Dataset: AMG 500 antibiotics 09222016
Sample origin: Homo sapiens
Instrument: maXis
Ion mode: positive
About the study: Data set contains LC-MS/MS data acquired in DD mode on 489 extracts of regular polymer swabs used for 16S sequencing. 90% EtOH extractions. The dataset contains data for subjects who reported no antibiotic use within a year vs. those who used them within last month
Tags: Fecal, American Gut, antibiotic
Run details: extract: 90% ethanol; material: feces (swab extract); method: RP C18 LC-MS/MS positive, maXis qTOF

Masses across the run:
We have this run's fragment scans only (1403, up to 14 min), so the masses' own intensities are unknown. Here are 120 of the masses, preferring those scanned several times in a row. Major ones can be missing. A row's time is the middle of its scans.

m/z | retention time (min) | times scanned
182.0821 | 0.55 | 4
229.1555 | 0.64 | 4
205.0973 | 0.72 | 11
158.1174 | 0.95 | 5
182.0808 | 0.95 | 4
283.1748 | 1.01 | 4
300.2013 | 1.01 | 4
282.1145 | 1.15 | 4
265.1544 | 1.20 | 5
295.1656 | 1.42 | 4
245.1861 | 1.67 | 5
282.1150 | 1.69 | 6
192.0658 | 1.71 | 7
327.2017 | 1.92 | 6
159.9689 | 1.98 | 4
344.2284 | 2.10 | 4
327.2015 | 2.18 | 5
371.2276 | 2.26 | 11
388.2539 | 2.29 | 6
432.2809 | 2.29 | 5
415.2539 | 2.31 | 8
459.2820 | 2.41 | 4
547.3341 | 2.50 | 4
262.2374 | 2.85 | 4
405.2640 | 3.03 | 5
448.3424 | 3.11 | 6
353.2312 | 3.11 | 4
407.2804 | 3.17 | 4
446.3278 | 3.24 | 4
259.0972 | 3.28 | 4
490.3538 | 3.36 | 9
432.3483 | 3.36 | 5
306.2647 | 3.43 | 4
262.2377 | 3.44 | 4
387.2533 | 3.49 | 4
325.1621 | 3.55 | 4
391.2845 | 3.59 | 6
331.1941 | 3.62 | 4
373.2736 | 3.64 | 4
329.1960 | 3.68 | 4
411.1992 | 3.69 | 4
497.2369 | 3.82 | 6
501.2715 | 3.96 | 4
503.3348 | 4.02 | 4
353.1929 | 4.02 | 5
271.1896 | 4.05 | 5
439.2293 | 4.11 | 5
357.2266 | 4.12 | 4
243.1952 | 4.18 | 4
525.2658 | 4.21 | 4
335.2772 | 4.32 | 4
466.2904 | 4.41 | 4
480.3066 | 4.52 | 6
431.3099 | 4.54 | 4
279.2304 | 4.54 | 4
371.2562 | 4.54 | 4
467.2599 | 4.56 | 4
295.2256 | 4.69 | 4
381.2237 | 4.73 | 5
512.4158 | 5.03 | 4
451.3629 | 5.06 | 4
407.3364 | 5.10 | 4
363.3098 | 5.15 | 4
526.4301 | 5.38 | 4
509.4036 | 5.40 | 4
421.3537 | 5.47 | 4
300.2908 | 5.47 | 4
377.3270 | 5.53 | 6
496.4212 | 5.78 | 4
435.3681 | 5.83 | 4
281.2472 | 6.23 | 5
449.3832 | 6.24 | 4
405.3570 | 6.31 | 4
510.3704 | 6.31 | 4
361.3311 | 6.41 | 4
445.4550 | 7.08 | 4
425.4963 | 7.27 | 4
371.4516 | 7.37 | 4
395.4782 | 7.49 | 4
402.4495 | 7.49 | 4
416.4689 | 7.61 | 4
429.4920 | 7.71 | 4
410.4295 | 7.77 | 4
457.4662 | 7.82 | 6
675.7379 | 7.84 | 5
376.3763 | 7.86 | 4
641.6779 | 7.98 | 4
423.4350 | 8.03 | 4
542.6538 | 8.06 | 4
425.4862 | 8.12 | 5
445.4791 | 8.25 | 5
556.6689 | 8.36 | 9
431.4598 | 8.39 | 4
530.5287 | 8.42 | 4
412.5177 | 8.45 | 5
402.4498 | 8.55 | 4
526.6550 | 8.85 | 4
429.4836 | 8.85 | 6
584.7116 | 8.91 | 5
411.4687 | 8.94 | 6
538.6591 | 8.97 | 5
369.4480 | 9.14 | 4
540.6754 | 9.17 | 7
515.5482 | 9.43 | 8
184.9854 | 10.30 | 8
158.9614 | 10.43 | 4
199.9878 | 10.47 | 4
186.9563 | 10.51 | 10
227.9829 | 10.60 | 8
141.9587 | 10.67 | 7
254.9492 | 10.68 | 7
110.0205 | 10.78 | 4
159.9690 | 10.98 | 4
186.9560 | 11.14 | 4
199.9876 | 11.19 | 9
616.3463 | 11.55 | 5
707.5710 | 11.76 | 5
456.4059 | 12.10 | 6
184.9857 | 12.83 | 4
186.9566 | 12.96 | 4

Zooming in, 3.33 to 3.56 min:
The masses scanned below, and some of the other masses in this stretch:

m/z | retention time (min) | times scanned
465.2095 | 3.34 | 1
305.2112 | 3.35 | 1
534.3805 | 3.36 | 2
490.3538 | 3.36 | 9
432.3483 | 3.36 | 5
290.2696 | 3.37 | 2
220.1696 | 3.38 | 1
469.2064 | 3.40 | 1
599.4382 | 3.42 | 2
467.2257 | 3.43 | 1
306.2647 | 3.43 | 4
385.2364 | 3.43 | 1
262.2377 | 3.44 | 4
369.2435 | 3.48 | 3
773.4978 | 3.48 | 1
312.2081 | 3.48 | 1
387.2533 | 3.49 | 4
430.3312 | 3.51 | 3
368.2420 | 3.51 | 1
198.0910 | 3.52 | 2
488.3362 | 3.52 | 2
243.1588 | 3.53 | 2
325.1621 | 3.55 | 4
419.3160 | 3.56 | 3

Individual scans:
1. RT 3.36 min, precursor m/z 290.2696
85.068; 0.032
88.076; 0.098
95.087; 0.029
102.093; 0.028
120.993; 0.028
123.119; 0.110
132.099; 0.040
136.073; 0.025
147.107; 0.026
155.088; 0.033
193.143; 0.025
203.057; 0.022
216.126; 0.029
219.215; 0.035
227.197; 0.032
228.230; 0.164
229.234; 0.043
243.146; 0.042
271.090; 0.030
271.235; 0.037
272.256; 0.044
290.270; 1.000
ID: Tentative composition C16H36NO3+.

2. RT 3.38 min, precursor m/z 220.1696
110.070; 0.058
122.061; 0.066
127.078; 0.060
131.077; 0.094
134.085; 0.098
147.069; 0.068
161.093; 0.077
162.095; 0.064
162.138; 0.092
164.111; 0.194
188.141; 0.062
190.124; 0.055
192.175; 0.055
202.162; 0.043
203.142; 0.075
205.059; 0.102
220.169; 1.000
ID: Ion C14H22NO+, likely [M+H]+ of C14H21NO; structure open.

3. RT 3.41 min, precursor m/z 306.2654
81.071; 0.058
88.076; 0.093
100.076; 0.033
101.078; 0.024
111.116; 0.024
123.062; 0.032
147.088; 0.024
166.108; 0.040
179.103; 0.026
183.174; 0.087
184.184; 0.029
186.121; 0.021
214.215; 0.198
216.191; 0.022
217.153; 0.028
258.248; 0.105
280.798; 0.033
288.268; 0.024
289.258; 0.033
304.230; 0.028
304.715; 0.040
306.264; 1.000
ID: Tentative composition C16H36NO4+. This scan alone may not settle the call.

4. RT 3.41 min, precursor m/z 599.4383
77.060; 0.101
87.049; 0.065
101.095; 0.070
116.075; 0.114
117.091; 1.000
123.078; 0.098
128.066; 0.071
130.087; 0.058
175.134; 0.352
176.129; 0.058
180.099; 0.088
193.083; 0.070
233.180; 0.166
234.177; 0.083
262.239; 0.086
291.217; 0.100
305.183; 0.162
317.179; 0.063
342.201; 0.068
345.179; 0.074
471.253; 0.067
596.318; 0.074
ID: Tentatively PPG (10), CC(O)COC(C)COC(C)COC(C)COC(C)COC(C)COC(C)COC(C)COC(C)COC(C)CO (C30H62O11, [M+H]+).
Ranked candidates for C30H62O11 [M+H]+:
- PPG (10), CC(O)COC(C)COC(C)COC(C)COC(C)COC(C)COC(C)COC(C)COC(C)COC(C)CO 0.60
- CC(O)COC(C)COC(C)COC(C)COC(C)COCC(C)OCC(C)OCC(C)OCC(C)OCC(C)O 0.17
- none of these 0.23
Assigned peaks:
- 291.217: C15H31O5+
- 175.134: C9H19O3+
- 117.091: C6H13O2+
- 101.095: C6H13O+
- 77.060: C3H9O2+

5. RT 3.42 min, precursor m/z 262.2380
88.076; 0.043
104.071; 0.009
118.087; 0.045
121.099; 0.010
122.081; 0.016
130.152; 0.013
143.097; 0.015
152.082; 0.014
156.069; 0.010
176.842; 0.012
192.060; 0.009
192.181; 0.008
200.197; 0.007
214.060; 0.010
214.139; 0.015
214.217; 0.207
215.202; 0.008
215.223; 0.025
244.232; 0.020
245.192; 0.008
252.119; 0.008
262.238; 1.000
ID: Tentative composition C14H32NO3+. This scan alone may not settle the call.
Assigned peaks:
- 262.238: C14H32NO3+ precursor
- 215.202: C13H27O2+ (loss of CH5NO)
- 214.217: C13H28NO+ (loss of CH4O2)
- 122.081: C4H12NO3+
- 118.087: C5H12NO2+
- 104.071: C4H10NO2+
- 88.076: C4H10NO+

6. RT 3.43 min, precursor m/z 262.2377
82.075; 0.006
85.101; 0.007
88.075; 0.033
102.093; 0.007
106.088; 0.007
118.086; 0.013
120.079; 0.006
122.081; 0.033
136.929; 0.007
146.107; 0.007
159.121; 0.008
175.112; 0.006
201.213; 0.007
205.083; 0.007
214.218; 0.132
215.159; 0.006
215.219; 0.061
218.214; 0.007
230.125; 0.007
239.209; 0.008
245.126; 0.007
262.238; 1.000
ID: The ion is C14H32NO3+. This scan alone may not settle the call.
Assigned peaks:
- 262.238: C14H32NO3+ precursor
- 214.218: C13H28NO+ (loss of CH4O2)
- 122.081: C4H12NO3+
- 118.086: C5H12NO2+
- 102.093: C5H12NO+
- 88.075: C4H10NO+
- 85.101: C6H13+

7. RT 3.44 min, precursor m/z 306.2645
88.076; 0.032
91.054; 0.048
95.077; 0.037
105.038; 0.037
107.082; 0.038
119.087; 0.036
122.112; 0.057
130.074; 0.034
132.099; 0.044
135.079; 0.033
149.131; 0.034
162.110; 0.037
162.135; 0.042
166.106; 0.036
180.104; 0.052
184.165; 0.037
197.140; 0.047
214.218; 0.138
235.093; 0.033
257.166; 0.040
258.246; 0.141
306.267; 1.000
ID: By mass alone: 91.054 C7H7+, 88.076 C4H10NO+. Possible markers: 91.054 (benzyl or tropylium). No confident formula. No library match.

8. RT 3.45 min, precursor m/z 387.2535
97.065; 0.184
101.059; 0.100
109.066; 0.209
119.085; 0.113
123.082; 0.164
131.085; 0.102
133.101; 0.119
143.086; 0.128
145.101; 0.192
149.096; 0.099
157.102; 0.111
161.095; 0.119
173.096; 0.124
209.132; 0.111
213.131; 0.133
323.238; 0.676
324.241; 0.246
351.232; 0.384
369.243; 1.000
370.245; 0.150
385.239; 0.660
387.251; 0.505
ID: The ion is C24H35O4+. Likely class: Steroids and steroid derivatives.
Assigned peaks:
- 387.251: C24H35O4+ precursor
- 369.243: C24H33O3+ (loss of H2O)
- 351.232: C24H31O2+ (loss of 2 H2O)
- 323.238: C23H31O+ (loss of CH2O2 + H2O)
- 209.132: C16H17+
- 173.096: C12H13O+
- 161.095: C11H13O+
- 157.102: C12H13+
- 149.096: C10H13O+
- 145.101: C11H13+
- 143.086: C11H11+
- 133.101: C10H13+
- 131.085: C10H11+
- 119.085: C9H11+
- 109.066: C7H9O+
- 101.059: C5H9O2+
- 97.065: C6H9O+

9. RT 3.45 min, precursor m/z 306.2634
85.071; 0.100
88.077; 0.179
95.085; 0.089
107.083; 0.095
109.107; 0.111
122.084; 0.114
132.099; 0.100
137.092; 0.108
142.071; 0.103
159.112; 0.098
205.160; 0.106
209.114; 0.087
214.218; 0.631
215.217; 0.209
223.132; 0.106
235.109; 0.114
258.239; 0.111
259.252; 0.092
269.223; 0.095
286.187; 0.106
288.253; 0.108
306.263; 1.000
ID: Tentative composition C16H36NO4+.

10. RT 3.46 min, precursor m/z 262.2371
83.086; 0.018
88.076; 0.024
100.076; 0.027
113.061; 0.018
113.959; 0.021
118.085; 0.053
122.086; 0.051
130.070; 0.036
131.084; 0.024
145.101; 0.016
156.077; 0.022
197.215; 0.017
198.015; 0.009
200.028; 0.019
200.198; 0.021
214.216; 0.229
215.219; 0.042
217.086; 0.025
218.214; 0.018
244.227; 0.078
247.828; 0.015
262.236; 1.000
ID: The ion is C14H32NO3+. This scan alone may not settle the call.
Assigned peaks:
- 262.236: C14H32NO3+ precursor
- 244.227: C14H30NO2+ (loss of H2O)
- 214.216: C13H28NO+ (loss of CH4O2)
- 118.085: C5H12NO2+
- 100.076: C5H10NO+
- 88.076: C4H10NO+
- 83.086: C6H11+

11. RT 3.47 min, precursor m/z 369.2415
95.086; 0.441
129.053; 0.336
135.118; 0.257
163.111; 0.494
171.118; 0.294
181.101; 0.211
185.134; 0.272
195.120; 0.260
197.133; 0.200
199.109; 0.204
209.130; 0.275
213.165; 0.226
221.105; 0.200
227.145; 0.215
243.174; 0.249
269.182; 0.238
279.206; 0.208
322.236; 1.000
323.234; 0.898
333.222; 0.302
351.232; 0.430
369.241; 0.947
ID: Tentative composition C24H33O3+. This scan alone may not settle the call.

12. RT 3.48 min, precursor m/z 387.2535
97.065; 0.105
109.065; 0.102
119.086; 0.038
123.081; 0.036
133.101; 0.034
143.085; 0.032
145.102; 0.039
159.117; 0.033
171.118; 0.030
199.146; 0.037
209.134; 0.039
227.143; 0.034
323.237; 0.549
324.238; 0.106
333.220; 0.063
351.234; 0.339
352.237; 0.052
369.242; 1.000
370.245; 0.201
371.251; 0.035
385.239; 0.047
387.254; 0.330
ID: The ion is C24H35O4+.
Assigned peaks:
- 387.254: C24H35O4+ precursor
- 369.242: C24H33O3+ (loss of H2O)
- 351.234: C24H31O2+ (loss of 2 H2O)
- 333.220: C24H29O+ (loss of 3 H2O)
- 323.237: C23H31O+ (loss of CH2O2 + H2O)
- 109.065: C7H9O+
- 97.065: C6H9O+

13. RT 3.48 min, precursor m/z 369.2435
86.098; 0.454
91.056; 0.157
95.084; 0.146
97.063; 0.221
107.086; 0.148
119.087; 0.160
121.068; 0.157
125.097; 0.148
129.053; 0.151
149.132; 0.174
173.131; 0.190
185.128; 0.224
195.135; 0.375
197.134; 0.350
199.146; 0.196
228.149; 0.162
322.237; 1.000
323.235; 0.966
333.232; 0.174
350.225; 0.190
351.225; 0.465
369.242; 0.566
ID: By mass alone: 149.132 C11H17+, 119.087 C9H11+, 107.086 C8H11+, 86.098 C5H12N+. Possible markers: 86.098 (leucine or isoleucine immonium). No confident formula. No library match.

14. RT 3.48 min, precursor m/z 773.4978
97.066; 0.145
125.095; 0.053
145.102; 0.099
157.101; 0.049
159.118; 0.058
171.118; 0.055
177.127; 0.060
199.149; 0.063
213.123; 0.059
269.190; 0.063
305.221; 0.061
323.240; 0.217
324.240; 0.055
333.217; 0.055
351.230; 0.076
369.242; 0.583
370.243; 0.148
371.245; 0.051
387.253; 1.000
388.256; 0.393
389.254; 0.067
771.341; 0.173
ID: The ion is C48H69O8+.
Assigned peaks:
- 389.254: C20H37O7+
- 387.253: C24H35O4+
- 369.242: C24H33O3+
- 351.230: C24H31O2+
- 269.190: C19H25O+
- 199.149: C15H19+
- 177.127: C12H17O+
- 157.101: C12H13+
- 145.102: C11H13+
- 97.066: C6H9O+

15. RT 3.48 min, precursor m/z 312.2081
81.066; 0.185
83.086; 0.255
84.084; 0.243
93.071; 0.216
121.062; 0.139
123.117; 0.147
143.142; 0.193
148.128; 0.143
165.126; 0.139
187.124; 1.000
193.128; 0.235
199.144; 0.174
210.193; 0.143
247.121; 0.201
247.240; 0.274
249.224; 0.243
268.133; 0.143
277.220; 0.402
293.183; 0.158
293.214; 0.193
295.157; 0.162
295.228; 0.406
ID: By mass alone: 123.117 C9H15+, 93.071 C7H9+, 83.086 C6H11+. No confident formula. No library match.

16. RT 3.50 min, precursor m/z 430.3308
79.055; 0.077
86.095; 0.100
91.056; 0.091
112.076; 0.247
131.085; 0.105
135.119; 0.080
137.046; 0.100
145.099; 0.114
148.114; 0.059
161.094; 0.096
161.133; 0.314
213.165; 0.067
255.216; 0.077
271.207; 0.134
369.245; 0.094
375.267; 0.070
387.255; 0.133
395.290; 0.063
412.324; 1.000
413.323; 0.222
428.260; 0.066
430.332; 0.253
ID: The ion is C27H44NO3+.
Assigned peaks:
- 430.332: C27H44NO3+ precursor
- 412.324: C27H42NO2+ (loss of H2O)
- 271.207: C19H27O+
- 213.165: C16H21+
- 161.133: C12H17+
- 131.085: C10H11+
- 112.076: C6H10NO+
- 86.095: C5H12N+
- 79.055: C6H7+

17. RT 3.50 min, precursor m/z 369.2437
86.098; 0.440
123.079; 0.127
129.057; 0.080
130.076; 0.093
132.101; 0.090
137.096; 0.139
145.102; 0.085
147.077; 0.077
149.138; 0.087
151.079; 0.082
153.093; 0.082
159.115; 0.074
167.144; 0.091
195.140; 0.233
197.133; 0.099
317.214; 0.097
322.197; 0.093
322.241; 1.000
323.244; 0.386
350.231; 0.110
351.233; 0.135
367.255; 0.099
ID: Neutral losses: H2O to 351.233. By mass alone: 145.102 C11H13+. No confident formula. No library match.

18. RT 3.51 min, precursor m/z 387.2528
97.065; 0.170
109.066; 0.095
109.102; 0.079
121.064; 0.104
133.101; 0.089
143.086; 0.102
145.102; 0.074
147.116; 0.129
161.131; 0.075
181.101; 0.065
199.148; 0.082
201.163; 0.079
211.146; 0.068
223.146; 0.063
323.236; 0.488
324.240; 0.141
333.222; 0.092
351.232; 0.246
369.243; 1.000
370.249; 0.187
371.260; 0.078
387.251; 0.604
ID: The ion is C24H35O4+. Likely class: Steroids and steroid derivatives.
Assigned peaks:
- 387.251: C24H35O4+ precursor
- 369.243: C24H33O3+ (loss of H2O)
- 351.232: C24H31O2+ (loss of 2 H2O)
- 333.222: C24H29O+ (loss of 3 H2O)
- 323.236: C23H31O+ (loss of CH2O2 + H2O)
- 201.163: C15H21+
- 199.148: C15H19+
- 181.101: C14H13+
- 161.131: C12H17+
- 147.116: C11H15+
- 145.102: C11H13+
- 143.086: C11H11+
- 133.101: C10H13+
- 121.064: C8H9O+
- 109.066: C7H9O+
- 97.065: C6H9O+

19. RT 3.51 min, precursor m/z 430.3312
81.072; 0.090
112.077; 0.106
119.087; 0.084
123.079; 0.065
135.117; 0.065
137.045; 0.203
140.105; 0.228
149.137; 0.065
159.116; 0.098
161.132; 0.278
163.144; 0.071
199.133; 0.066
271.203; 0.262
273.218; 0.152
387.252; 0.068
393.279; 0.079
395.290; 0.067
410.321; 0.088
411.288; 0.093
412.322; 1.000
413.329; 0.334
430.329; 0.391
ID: Ion C27H44NO3+, likely [M+H]+ of C27H43NO3; structure open. This scan alone may not settle the call.
Assigned peaks:
- 430.329: C27H44NO3+ precursor
- 412.322: C27H42NO2+ (loss of H2O)
- 199.133: C11H19O3+
- 161.132: C12H17+
- 159.116: C12H15+
- 135.117: C10H15+

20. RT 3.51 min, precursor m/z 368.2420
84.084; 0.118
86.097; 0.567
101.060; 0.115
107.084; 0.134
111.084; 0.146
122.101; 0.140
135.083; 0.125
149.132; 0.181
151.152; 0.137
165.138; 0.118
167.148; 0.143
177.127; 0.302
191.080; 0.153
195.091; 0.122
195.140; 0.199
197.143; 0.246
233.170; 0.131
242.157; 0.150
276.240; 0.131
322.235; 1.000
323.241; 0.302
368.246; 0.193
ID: The ion is C20H34NO5+.

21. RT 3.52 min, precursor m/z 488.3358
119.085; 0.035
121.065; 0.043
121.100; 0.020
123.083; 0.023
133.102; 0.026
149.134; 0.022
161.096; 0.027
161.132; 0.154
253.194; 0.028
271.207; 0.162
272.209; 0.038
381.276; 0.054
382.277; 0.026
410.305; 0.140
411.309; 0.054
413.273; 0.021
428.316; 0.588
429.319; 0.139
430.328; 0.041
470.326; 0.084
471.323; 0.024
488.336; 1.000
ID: Ion C29H46NO5+, likely [M+H]+ of C29H45NO5; structure open.
Assigned peaks:
- 488.336: C29H46NO5+ precursor
- 470.326: C29H44NO4+ (loss of H2O)
- 428.316: C27H42NO3+ (loss of C2H4O2)
- 410.305: C27H40NO2+ (loss of C2H6O3)
- 381.276: C26H37O2+
- 271.207: C19H27O+
- 253.194: C19H25+
- 161.132: C12H17+
- 161.096: C11H13O+
- 133.102: C10H13+
- 121.065: C8H9O+
- 119.085: C9H11+

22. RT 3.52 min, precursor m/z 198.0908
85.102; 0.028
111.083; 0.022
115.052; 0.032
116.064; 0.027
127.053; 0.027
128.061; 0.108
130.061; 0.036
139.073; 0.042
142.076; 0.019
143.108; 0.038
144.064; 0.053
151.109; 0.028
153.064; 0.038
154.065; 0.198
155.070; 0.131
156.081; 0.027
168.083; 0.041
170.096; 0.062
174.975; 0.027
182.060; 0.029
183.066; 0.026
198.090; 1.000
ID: Ion C13H12NO+, likely [M+H]+ of C13H11NO; structure open.

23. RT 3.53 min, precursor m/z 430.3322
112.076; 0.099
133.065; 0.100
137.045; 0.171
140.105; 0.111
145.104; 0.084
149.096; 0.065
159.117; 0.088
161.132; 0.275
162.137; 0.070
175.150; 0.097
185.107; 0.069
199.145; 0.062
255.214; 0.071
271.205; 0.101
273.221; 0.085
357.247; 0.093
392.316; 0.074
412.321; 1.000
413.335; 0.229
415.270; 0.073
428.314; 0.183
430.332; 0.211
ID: Ion C27H44NO3+, likely [M+H]+ of C27H43NO3; structure open.
Assigned peaks:
- 430.332: C27H44NO3+ precursor
- 412.321: C27H42NO2+ (loss of H2O)
- 392.316: C24H42NO3+ (loss of C3H2)
- 273.221: C19H29O+
- 271.205: C19H27O+
- 161.132: C12H17+
- 159.117: C12H15+
- 149.096: C10H13O+
- 133.065: C9H9O+
- 112.076: C6H10NO+

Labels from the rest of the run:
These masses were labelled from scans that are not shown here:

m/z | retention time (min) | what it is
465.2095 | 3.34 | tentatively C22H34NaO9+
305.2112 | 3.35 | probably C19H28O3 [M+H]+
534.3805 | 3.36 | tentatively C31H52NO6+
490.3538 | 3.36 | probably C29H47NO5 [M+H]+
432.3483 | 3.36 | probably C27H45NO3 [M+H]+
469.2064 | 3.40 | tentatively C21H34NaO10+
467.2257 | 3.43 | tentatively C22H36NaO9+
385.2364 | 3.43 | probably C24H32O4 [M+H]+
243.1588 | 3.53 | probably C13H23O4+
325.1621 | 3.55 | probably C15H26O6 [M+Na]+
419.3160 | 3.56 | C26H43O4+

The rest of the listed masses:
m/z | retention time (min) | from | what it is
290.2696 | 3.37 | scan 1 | tentatively C16H36NO3+
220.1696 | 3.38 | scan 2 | probably C14H21NO [M+H]+
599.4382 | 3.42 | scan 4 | tentatively PPG (10), C30H62O11 [M+H]+, usually a lab contaminant
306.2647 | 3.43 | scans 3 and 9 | tentatively C16H36NO4+
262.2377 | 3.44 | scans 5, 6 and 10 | tentatively C14H32NO3+
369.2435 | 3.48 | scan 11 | tentatively C24H33O3+
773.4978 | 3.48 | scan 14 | C48H69O8+
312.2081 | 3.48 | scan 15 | unknown
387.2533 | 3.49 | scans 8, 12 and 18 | C24H35O4+
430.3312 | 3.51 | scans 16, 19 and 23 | probably C27H43NO3 [M+H]+
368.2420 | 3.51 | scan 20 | probably C20H34NO5+
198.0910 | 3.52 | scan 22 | probably C13H11NO [M+H]+
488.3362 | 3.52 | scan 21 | probably C29H45NO5 [M+H]+